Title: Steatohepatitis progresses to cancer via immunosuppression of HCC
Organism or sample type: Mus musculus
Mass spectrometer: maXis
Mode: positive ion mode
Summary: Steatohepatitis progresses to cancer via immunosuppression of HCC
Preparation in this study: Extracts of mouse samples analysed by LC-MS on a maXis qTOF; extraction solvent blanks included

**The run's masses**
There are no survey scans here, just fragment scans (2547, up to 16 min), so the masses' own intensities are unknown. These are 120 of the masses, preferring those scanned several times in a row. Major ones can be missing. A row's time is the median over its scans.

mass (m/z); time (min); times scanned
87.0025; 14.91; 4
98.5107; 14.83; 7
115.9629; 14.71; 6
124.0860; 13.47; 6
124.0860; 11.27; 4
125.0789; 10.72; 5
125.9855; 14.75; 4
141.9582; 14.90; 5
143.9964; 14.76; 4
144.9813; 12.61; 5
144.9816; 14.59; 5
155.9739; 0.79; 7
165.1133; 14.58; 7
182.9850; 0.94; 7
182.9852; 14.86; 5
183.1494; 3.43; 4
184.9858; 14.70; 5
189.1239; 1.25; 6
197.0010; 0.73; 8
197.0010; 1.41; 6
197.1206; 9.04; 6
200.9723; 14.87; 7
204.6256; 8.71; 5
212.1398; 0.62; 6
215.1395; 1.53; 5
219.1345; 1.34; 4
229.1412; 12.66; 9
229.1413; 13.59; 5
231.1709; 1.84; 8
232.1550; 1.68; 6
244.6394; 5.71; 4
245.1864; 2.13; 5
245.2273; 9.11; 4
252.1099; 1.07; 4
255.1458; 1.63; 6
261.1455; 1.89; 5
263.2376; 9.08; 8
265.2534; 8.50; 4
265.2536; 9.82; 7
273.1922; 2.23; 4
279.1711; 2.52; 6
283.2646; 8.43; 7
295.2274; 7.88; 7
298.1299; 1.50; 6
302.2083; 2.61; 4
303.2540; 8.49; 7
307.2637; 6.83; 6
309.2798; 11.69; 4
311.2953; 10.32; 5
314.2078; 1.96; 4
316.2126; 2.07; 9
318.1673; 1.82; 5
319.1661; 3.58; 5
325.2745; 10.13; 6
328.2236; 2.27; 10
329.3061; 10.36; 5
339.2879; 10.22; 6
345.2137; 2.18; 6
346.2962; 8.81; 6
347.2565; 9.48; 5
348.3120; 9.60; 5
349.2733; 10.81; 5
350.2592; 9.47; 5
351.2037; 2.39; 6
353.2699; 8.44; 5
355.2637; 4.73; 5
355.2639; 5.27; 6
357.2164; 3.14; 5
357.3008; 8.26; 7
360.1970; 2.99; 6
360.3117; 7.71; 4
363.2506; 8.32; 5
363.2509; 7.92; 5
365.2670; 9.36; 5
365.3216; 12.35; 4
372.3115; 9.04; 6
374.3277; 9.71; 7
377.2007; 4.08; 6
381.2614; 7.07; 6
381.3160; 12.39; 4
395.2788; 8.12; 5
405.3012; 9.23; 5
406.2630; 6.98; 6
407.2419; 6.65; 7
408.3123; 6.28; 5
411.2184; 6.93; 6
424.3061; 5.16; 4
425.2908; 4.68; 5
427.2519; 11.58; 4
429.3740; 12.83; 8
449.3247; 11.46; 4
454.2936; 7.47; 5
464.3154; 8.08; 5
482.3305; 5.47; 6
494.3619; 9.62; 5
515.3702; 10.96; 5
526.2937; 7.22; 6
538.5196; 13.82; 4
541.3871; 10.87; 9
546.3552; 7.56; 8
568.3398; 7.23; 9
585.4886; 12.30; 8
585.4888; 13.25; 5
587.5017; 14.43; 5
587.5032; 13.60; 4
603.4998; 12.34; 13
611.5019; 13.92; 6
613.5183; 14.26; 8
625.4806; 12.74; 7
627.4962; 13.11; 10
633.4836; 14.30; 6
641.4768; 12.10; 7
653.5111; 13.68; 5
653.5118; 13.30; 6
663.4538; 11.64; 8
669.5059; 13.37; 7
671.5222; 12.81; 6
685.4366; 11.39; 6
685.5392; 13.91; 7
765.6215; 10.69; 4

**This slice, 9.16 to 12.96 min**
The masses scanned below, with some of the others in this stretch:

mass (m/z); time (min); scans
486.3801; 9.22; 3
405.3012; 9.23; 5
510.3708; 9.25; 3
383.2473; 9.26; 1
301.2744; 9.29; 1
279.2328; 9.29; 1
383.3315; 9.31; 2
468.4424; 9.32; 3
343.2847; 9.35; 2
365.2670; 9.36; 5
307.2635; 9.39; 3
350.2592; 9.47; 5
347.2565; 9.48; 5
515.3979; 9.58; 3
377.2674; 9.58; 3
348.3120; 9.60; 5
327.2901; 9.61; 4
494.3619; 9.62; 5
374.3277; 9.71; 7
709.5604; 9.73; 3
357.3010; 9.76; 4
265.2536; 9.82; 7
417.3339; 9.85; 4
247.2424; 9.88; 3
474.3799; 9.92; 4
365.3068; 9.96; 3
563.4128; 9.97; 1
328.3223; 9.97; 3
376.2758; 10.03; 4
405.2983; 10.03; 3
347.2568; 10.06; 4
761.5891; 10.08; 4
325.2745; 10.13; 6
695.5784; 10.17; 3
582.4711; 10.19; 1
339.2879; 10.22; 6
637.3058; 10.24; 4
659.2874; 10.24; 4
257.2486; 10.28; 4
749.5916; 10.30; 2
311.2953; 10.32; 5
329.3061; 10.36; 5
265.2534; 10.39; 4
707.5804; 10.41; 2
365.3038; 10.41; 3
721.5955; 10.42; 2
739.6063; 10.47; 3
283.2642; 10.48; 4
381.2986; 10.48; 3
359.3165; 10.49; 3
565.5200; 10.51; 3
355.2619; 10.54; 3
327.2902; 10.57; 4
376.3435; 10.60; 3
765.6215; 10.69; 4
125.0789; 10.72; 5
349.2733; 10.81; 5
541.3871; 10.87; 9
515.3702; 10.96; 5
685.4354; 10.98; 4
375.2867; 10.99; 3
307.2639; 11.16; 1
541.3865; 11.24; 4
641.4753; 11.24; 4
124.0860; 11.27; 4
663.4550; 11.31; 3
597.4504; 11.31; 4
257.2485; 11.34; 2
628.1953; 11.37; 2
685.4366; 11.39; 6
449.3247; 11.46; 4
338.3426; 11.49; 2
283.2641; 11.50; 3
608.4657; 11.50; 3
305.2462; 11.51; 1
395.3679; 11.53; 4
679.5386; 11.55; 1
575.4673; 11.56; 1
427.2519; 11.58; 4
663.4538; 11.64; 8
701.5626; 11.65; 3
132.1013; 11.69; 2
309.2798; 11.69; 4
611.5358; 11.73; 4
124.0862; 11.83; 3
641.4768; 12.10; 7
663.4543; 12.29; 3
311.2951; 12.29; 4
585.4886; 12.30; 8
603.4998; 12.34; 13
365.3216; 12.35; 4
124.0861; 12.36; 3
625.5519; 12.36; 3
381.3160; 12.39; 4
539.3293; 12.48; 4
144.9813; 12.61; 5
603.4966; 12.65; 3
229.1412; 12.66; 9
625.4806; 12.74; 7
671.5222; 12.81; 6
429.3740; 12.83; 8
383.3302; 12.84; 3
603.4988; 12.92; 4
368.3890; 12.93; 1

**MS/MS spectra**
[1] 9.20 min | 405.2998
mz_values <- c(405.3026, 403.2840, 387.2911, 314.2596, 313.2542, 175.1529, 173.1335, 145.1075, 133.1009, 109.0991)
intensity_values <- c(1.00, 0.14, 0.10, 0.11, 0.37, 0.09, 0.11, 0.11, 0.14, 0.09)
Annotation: Low-mass fragments fit 145.1075 C5H13N4O+, 133.1009 C10H13+.

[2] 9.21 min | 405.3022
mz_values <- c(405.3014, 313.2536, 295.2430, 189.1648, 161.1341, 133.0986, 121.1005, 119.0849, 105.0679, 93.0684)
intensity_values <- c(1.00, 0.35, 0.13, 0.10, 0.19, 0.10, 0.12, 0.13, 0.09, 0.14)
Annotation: Low-mass fragments fit 121.1005 C9H13+, 119.0849 C9H11+.

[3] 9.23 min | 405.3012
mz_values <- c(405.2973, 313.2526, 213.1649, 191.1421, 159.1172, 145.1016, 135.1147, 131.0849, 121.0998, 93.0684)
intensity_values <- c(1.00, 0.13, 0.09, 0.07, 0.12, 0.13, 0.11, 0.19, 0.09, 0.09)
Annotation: A weak lead: MG 22:5, C25H40O4, [M+H]+.

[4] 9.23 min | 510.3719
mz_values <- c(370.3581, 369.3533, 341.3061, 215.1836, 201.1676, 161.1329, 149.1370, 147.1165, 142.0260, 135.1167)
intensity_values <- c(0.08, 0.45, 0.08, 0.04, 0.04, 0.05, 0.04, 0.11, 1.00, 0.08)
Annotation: Tentatively CC(C)CCCC(C)C1CCC2C3CC=C4CC(OP(=O)(O)OCCN)CCC4(C)C3CCC12C or a related isomer (C29H52NO4P, [M+H]+). A better scan would help confirm this.
Structure candidates, most likely first: CC(C)CCCC(C)C1CCC2C3CC=C4CC(OP(=O)(O)OCCN)CCC4(C)C3CCC12C as [M+H]+: 0.11 | CC(C)CCCC(C)C1CCC2C3CC=C4CC(OP5(=O)OCCO5)CCC4(C)C3CCC12C as [M+NH4]+: 0.05 | not listed: 0.84
Fragment ions: 135.1167: C10H15+ | 142.0260: C2H9NO4P+ | 147.1165: C11H15+

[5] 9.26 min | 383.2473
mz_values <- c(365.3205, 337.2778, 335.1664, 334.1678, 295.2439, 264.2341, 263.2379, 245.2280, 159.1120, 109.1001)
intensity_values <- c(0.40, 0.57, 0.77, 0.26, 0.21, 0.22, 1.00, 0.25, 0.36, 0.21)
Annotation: Low-mass fragments fit 109.1001 C8H13+.

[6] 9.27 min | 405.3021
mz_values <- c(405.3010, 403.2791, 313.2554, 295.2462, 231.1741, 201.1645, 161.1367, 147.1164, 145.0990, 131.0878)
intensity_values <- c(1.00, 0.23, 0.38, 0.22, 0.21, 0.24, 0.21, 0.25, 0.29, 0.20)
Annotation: Tentative composition C25H41O4+.

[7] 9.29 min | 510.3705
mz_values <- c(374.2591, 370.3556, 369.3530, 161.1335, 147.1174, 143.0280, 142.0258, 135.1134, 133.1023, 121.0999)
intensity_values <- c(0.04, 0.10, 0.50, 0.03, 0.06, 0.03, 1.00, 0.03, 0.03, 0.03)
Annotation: Tentatively CC(C)CCCC(C)C1CCC2C3CC=C4CC(OP(=O)(O)OCCN)CCC4(C)C3CCC12C or a related isomer (C29H52NO4P, [M+H]+). A better scan would help confirm this.
Structure candidates, most likely first: CC(C)CCCC(C)C1CCC2C3CC=C4CC(OP(=O)(O)OCCN)CCC4(C)C3CCC12C as [M+H]+: 0.11 | CC(C)CCCC(C)C1CCC2C3CC=C4CC(OP5(=O)OCCO5)CCC4(C)C3CCC12C as [M+NH4]+: 0.05 | not listed: 0.84
Fragment ions: 142.0258: C2H9NO4P+

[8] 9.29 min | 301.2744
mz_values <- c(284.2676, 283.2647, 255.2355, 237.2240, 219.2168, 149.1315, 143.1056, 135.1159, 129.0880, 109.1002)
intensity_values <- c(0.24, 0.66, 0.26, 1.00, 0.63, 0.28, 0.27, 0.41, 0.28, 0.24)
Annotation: Likely formula C18H36O3 ([M+H]+, ion C18H37O3+). Some main peaks are unassigned, so the spectrum may be mixed.

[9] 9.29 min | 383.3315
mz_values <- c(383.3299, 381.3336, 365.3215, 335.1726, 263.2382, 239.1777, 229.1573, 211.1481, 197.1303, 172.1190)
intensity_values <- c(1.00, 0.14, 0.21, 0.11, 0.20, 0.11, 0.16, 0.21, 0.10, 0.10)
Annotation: Tentative composition C27H43O+.

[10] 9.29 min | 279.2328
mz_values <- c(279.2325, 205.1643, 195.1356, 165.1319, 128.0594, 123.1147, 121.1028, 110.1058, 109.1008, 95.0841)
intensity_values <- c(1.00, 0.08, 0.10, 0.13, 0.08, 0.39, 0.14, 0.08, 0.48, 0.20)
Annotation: Ion formula C18H31O2+; adduct and structure open.

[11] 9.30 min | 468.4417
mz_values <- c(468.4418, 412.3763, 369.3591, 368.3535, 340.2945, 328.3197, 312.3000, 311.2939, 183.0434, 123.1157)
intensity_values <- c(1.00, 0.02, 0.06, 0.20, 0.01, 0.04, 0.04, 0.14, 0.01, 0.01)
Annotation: Likely formula C29H57NO3 ([M+H]+, ion C29H58NO3+).

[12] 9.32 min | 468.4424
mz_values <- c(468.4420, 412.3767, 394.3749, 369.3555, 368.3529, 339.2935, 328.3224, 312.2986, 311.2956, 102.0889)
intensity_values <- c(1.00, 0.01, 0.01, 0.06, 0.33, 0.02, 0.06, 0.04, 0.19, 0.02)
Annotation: Tentative composition C29H58NO3+. A better scan would help confirm this.

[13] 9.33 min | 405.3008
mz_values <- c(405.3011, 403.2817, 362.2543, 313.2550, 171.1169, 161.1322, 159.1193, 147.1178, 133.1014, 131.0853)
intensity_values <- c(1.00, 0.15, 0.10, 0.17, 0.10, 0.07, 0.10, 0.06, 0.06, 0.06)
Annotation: Tentative composition C25H41O4+.

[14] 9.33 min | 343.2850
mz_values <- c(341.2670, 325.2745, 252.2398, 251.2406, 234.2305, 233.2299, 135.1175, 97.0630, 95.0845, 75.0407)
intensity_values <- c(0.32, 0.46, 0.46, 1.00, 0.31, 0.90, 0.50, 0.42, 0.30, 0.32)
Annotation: Ion formula C20H39O4+; adduct and structure open.

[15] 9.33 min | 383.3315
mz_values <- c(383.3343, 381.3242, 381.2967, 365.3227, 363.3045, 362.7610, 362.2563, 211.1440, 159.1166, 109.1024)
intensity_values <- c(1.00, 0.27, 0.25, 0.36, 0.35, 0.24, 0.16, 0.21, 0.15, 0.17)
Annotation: Low-mass fragments fit 159.1166 C12H15+.

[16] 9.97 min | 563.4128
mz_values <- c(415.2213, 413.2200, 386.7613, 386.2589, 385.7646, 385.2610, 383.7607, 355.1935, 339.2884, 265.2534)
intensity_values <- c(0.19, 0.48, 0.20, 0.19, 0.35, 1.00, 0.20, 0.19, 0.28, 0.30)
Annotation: No annotation.

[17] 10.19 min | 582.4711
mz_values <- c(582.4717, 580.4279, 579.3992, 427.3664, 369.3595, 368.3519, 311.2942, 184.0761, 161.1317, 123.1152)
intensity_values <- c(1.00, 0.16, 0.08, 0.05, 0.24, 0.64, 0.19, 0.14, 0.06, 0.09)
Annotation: Low-mass fragments fit 161.1317 C12H17+.

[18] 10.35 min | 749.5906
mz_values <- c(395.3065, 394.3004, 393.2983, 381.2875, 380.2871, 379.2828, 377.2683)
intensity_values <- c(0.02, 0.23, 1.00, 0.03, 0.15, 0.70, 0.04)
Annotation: Tentative formulas, best first: C40H81N2O10+, score 0.12.

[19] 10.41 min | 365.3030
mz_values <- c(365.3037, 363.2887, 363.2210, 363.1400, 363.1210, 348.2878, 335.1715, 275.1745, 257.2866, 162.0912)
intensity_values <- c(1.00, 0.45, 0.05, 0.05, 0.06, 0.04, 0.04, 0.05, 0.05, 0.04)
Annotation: Ion formula C21H42NaO3+; adduct and structure open. This ion alone may not settle the call.

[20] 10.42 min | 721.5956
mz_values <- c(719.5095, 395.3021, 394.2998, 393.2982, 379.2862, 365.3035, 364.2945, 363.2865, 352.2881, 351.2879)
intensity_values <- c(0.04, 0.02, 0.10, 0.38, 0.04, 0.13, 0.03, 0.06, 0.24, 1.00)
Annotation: Tentative composition C42H82NaO7+. This ion alone may not settle the call.
Fragment ions: 351.2879: C22H39O3+ | 365.3035: C23H41O3+

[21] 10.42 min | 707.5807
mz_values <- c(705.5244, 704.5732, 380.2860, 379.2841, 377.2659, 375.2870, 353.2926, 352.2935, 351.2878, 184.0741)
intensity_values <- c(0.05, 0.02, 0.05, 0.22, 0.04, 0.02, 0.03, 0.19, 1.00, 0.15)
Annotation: Tentative formulas, best first: C38H79N2O9+, score 0.08.

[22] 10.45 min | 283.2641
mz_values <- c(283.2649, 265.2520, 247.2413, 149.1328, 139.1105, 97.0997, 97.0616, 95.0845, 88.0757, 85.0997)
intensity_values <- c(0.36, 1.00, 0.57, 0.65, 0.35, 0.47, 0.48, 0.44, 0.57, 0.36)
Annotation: Ion formula C18H35O2+; adduct and structure open.

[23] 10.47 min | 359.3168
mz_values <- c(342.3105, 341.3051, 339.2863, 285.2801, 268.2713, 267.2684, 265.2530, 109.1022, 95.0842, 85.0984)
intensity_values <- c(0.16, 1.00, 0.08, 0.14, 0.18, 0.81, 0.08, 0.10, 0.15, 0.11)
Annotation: Probably MG 18:0, C21H42O4, as [M+H]+.
Fragment ions: 95.0842: C7H11+ | 265.2530: C18H33O+ | 267.2684: C18H35O+ (C3H8O3 lost) | 341.3051: C21H41O3+ (H2O lost)

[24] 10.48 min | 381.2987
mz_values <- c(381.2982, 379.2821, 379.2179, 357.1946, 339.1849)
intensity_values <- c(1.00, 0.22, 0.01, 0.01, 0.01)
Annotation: Elutes with scan 23, and together they fit one molecule, C21H42O4, as [M+H]+ there and [M+Na]+ here. The ion is then C21H42NaO4+.

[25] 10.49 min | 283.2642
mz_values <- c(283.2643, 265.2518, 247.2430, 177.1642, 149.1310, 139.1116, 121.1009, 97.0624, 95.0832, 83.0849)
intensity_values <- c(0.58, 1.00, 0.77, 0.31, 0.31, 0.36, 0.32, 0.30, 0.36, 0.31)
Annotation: Neutral losses: H2O to 265.2518. Low-mass fragments fit 139.1116 C9H15O+, 83.0849 C6H11+.

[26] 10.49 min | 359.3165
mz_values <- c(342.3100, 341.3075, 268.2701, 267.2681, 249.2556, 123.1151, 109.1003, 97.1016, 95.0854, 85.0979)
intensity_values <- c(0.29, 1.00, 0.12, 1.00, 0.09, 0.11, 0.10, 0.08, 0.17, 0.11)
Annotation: Probably MG 18:0, C21H42O4, as [M+H]+.

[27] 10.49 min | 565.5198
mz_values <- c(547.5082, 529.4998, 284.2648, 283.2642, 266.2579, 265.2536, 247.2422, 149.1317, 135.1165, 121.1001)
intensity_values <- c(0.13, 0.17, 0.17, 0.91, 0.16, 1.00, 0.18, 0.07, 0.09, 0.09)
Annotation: Ion formula C36H69O4+; adduct and structure open. A better scan would help confirm this.

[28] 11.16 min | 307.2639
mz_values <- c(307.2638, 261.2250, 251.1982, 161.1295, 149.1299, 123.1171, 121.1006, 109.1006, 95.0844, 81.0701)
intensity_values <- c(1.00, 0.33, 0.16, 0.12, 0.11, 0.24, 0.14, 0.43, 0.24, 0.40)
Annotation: A weak lead: FA 18:3 ethyl ester, C20H34O2, [M+H]+.

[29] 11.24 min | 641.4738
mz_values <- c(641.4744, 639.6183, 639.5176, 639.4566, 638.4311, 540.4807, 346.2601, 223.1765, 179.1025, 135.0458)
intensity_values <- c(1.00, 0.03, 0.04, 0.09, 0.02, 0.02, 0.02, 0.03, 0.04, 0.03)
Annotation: Tentative composition C38H66NaO6+. This ion alone may not settle the call.

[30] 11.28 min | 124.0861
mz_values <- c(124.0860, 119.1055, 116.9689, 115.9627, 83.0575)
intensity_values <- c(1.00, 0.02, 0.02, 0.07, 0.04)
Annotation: Likely inorganic or metal-containing ion. A better scan would help confirm this.

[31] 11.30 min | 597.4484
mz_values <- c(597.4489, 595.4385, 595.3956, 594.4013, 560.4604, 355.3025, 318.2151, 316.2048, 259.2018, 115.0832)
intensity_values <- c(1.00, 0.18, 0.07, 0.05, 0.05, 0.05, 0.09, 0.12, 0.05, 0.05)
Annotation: Tentative composition C36H62NaO5+. This ion alone may not settle the call.

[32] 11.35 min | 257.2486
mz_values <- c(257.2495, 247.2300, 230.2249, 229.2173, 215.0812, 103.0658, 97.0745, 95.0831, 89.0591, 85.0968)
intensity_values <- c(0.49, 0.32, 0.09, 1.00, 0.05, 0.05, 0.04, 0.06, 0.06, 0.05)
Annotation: Ion formula C16H33O2+; adduct and structure open. A better scan would help confirm this.

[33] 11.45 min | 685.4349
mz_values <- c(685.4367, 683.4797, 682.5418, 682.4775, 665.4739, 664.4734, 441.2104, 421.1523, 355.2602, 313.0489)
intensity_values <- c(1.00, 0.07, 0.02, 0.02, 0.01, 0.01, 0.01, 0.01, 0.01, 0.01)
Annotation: Tentative composition C42H63NaO4P+. This ion alone may not settle the call.

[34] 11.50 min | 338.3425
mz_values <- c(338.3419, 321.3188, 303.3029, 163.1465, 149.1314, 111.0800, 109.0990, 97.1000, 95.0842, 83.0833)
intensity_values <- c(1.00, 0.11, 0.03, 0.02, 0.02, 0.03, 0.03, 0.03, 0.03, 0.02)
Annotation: Ion formula C22H44NO+; adduct and structure open.

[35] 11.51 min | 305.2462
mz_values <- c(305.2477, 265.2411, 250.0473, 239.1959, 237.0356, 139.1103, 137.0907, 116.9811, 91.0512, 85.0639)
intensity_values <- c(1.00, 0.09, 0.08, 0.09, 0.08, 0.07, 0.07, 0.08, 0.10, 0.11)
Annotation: Tentative composition C20H33O2+. A better scan would help confirm this.

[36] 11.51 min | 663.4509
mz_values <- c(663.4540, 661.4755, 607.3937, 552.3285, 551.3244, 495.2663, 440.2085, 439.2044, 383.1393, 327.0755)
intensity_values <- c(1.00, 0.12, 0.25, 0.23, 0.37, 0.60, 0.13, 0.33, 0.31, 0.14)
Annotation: [M+H]+ of C42H63O4P; best candidate, uncertain: Tris(2,4-di-tert-butylphenyl)phosphate, CC(C)(C)c1ccc(OP(=O)(Oc2ccc(C(C)(C)C)cc2C(C)(C)C)Oc2ccc(C(C)(C)C)cc2C(C)(C)C)c(C(C)(C)C)c1. A better scan would help confirm this.
Structure candidates for C42H63O4P [M+H]+, most likely first: Tris(2,4-di-tert-butylphenyl)phosphate, CC(C)(C)c1ccc(OP(=O)(Oc2ccc(C(C)(C)C)cc2C(C)(C)C)Oc2ccc(C(C)(C)C)cc2C(C)(C)C)c(C(C)(C)C)c1: 0.56 | tris(2,6-ditert-butylphenyl) phosphate, CC(C)(C)c1cccc(C(C)(C)C)c1OP(=O)(Oc1c(C(C)(C)C)cccc1C(C)(C)C)Oc1c(C(C)(C)C)cccc1C(C)(C)C: 0.04 | tris(2,5-ditert-butylphenyl) phosphate, CC(C)(C)c1ccc(C(C)(C)C)c(OP(=O)(Oc2cc(C(C)(C)C)ccc2C(C)(C)C)Oc2cc(C(C)(C)C)ccc2C(C)(C)C)c1: 0.04 | not listed: 0.36
Fragment ions: 327.0755: C18H16O4P+ | 383.1393: C22H24O4P+ | 495.2663: C30H40O4P+ | 551.3244: C34H48O4P+ | 663.4540: precursor

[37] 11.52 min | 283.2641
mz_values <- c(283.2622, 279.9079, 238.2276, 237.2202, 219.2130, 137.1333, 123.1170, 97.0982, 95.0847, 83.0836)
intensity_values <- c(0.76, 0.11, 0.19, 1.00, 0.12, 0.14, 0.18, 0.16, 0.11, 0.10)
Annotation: Probably FA 16:1 ethyl ester, C18H34O2, as [M+H]+.
Fragment ions: 95.0847: C7H11+ | 123.1170: C9H15+ | 237.2202: C16H29O+ (C2H6O lost) | 283.2622: precursor

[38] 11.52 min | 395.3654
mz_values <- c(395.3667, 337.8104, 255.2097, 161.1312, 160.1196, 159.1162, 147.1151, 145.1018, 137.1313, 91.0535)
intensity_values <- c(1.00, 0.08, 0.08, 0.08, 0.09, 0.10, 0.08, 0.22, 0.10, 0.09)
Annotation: Tentative composition C29H47+. A better scan would help confirm this.

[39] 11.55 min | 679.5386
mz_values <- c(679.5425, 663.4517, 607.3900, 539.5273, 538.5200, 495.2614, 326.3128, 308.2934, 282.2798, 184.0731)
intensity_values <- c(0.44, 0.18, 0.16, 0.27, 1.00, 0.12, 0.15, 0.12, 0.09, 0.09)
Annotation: Tentative composition C36H76N2O7P+.
Fragment ions: 184.0731: C5H15NO4P+ | 308.2934: C20H38NO+ | 538.5200: C34H68NO3+

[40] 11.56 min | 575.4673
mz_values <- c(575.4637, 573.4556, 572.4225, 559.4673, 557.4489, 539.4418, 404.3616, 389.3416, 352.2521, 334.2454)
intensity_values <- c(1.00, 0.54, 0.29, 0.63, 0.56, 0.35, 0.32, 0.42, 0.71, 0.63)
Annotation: Tentative composition C36H63O5+.

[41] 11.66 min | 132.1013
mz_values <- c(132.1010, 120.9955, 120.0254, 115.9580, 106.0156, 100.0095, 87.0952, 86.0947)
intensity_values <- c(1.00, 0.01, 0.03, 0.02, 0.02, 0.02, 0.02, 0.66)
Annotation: Tentative composition C6H14NO2+. A better scan would help confirm this.

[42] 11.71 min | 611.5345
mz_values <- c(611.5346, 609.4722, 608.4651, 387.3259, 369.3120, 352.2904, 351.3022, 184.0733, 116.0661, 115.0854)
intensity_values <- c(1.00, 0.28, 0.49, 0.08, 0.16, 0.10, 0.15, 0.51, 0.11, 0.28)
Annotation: Low-mass fragments fit 115.0854 C5H11N2O+.

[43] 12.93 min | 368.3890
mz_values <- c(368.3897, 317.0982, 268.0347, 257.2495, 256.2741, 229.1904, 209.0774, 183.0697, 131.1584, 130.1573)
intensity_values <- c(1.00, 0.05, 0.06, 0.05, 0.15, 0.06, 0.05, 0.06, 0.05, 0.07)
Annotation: Tentative composition C24H50NO+.

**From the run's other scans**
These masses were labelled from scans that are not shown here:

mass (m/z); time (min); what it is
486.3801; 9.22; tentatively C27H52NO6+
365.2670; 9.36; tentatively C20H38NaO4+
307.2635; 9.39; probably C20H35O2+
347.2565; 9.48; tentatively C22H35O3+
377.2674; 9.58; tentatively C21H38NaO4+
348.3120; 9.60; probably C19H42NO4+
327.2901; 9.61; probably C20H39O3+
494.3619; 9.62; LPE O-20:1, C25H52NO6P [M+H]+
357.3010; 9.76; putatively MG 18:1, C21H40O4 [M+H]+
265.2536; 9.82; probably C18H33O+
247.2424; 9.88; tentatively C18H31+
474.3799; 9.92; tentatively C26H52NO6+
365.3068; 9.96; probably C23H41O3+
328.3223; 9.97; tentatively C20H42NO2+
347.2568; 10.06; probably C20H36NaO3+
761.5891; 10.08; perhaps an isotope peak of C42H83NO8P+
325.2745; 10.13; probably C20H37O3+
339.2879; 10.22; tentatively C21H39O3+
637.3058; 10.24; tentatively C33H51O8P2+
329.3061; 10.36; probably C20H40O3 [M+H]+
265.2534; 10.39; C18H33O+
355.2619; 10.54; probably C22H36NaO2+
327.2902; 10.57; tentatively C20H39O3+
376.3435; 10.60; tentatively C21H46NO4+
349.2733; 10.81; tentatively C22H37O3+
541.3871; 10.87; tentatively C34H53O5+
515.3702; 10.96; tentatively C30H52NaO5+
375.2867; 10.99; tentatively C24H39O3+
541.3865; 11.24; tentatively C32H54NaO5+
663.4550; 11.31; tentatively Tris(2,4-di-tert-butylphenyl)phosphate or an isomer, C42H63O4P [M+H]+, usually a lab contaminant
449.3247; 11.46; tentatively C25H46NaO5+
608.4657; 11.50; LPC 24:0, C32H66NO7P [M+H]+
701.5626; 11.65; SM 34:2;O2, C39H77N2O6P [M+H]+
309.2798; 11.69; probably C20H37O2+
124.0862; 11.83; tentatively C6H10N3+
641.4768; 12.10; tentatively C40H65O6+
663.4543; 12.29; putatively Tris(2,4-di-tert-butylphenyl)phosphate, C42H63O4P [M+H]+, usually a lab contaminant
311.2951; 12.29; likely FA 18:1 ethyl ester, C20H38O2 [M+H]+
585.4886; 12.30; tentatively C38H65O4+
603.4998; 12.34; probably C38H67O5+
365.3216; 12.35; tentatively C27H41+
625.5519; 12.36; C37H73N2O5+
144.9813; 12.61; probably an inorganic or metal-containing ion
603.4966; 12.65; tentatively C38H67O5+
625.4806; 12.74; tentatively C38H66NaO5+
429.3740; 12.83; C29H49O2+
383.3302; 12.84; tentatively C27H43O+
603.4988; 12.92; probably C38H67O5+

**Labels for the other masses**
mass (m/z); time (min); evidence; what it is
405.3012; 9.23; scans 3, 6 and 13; tentatively MG 22:5, C25H40O4 [M+H]+
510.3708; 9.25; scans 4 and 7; tentatively CC(C)CCCC(C)C1CCC2C3CC=C4CC(OP(=O)(O)OCCN)CCC4(C)C3CCC12C or an isomer, C29H52NO4P [M+H]+
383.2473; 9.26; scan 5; unknown
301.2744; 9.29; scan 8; probably C18H36O3 [M+H]+ (the spectrum may be mixed)
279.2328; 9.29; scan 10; probably C18H31O2+
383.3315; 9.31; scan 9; tentatively C27H43O+
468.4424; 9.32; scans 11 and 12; probably C29H57NO3 [M+H]+
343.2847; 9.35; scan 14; probably C20H39O4+
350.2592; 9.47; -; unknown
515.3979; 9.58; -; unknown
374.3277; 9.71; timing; probably [M+NH4]+ of the molecule that gives 357.3010 (putatively MG 18:1)
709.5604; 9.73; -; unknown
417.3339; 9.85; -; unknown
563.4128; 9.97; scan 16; unknown
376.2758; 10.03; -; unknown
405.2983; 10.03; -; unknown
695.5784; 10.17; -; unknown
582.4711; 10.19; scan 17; unknown
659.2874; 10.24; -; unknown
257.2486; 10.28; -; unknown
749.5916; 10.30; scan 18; unknown
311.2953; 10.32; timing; probably [M+H-H2O]+ of the molecule that gives 329.3061 (C20H40O3)
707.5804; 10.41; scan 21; unknown
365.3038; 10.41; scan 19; probably C21H42NaO3+
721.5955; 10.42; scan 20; tentatively C42H82NaO7+
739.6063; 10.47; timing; probably [2M+Na]+ of the molecule that gives 359.3165 (likely MG 18:0)
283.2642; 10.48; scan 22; probably C18H35O2+
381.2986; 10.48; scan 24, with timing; probably [M+Na]+ of the molecule that gives 359.3165 (likely MG 18:0)
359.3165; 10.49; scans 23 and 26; likely MG 18:0, C21H42O4 [M+H]+
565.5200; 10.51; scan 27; probably C36H69O4+
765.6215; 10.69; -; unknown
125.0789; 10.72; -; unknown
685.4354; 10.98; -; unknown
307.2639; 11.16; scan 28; tentatively FA 18:3 ethyl ester, C20H34O2 [M+H]+
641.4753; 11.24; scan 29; tentatively C38H66NaO6+
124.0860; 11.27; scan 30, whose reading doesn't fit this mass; unknown
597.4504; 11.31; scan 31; tentatively C36H62NaO5+
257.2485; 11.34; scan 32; probably C16H33O2+
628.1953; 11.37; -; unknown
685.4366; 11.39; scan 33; tentatively C42H63NaO4P+
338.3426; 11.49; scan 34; probably C22H44NO+
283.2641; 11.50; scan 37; likely FA 16:1 ethyl ester, C18H34O2 [M+H]+
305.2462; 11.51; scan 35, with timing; tentatively C20H33O2+, though it may just be [M+Na]+ of the molecule that gives 283.2641 (likely FA 16:1 ethyl ester)
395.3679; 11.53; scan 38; tentatively C29H47+
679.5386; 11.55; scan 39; tentatively C36H76N2O7P+
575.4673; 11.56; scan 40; tentatively C36H63O5+
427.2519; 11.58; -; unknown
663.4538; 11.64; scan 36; tentatively Tris(2,4-di-tert-butylphenyl)phosphate, C42H63O4P [M+H]+, usually a lab contaminant
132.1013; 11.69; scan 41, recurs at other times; tentatively C6H14NO2+ (perhaps background, or a peak's tail)
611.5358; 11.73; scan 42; unknown
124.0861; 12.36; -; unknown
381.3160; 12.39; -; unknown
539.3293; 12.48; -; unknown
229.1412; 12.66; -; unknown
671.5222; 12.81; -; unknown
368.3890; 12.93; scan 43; tentatively C24H50NO+

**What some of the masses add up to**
- At 9.76 min, 2 masses probably come from one molecule, putatively MG 18:1 (C21H40O4): 357.3010 [M+H]+ and 374.3277 [M+NH4]+.
- At 10.36 min, 2 masses probably come from one molecule, C20H40O3: 329.3061 [M+H]+ and 311.2953 [M+H-H2O]+.
- At 10.49 min, 3 masses probably come from one molecule, likely MG 18:0 (C21H42O4): 359.3165 [M+H]+, 381.2986 [M+Na]+ and 739.6063 [2M+Na]+.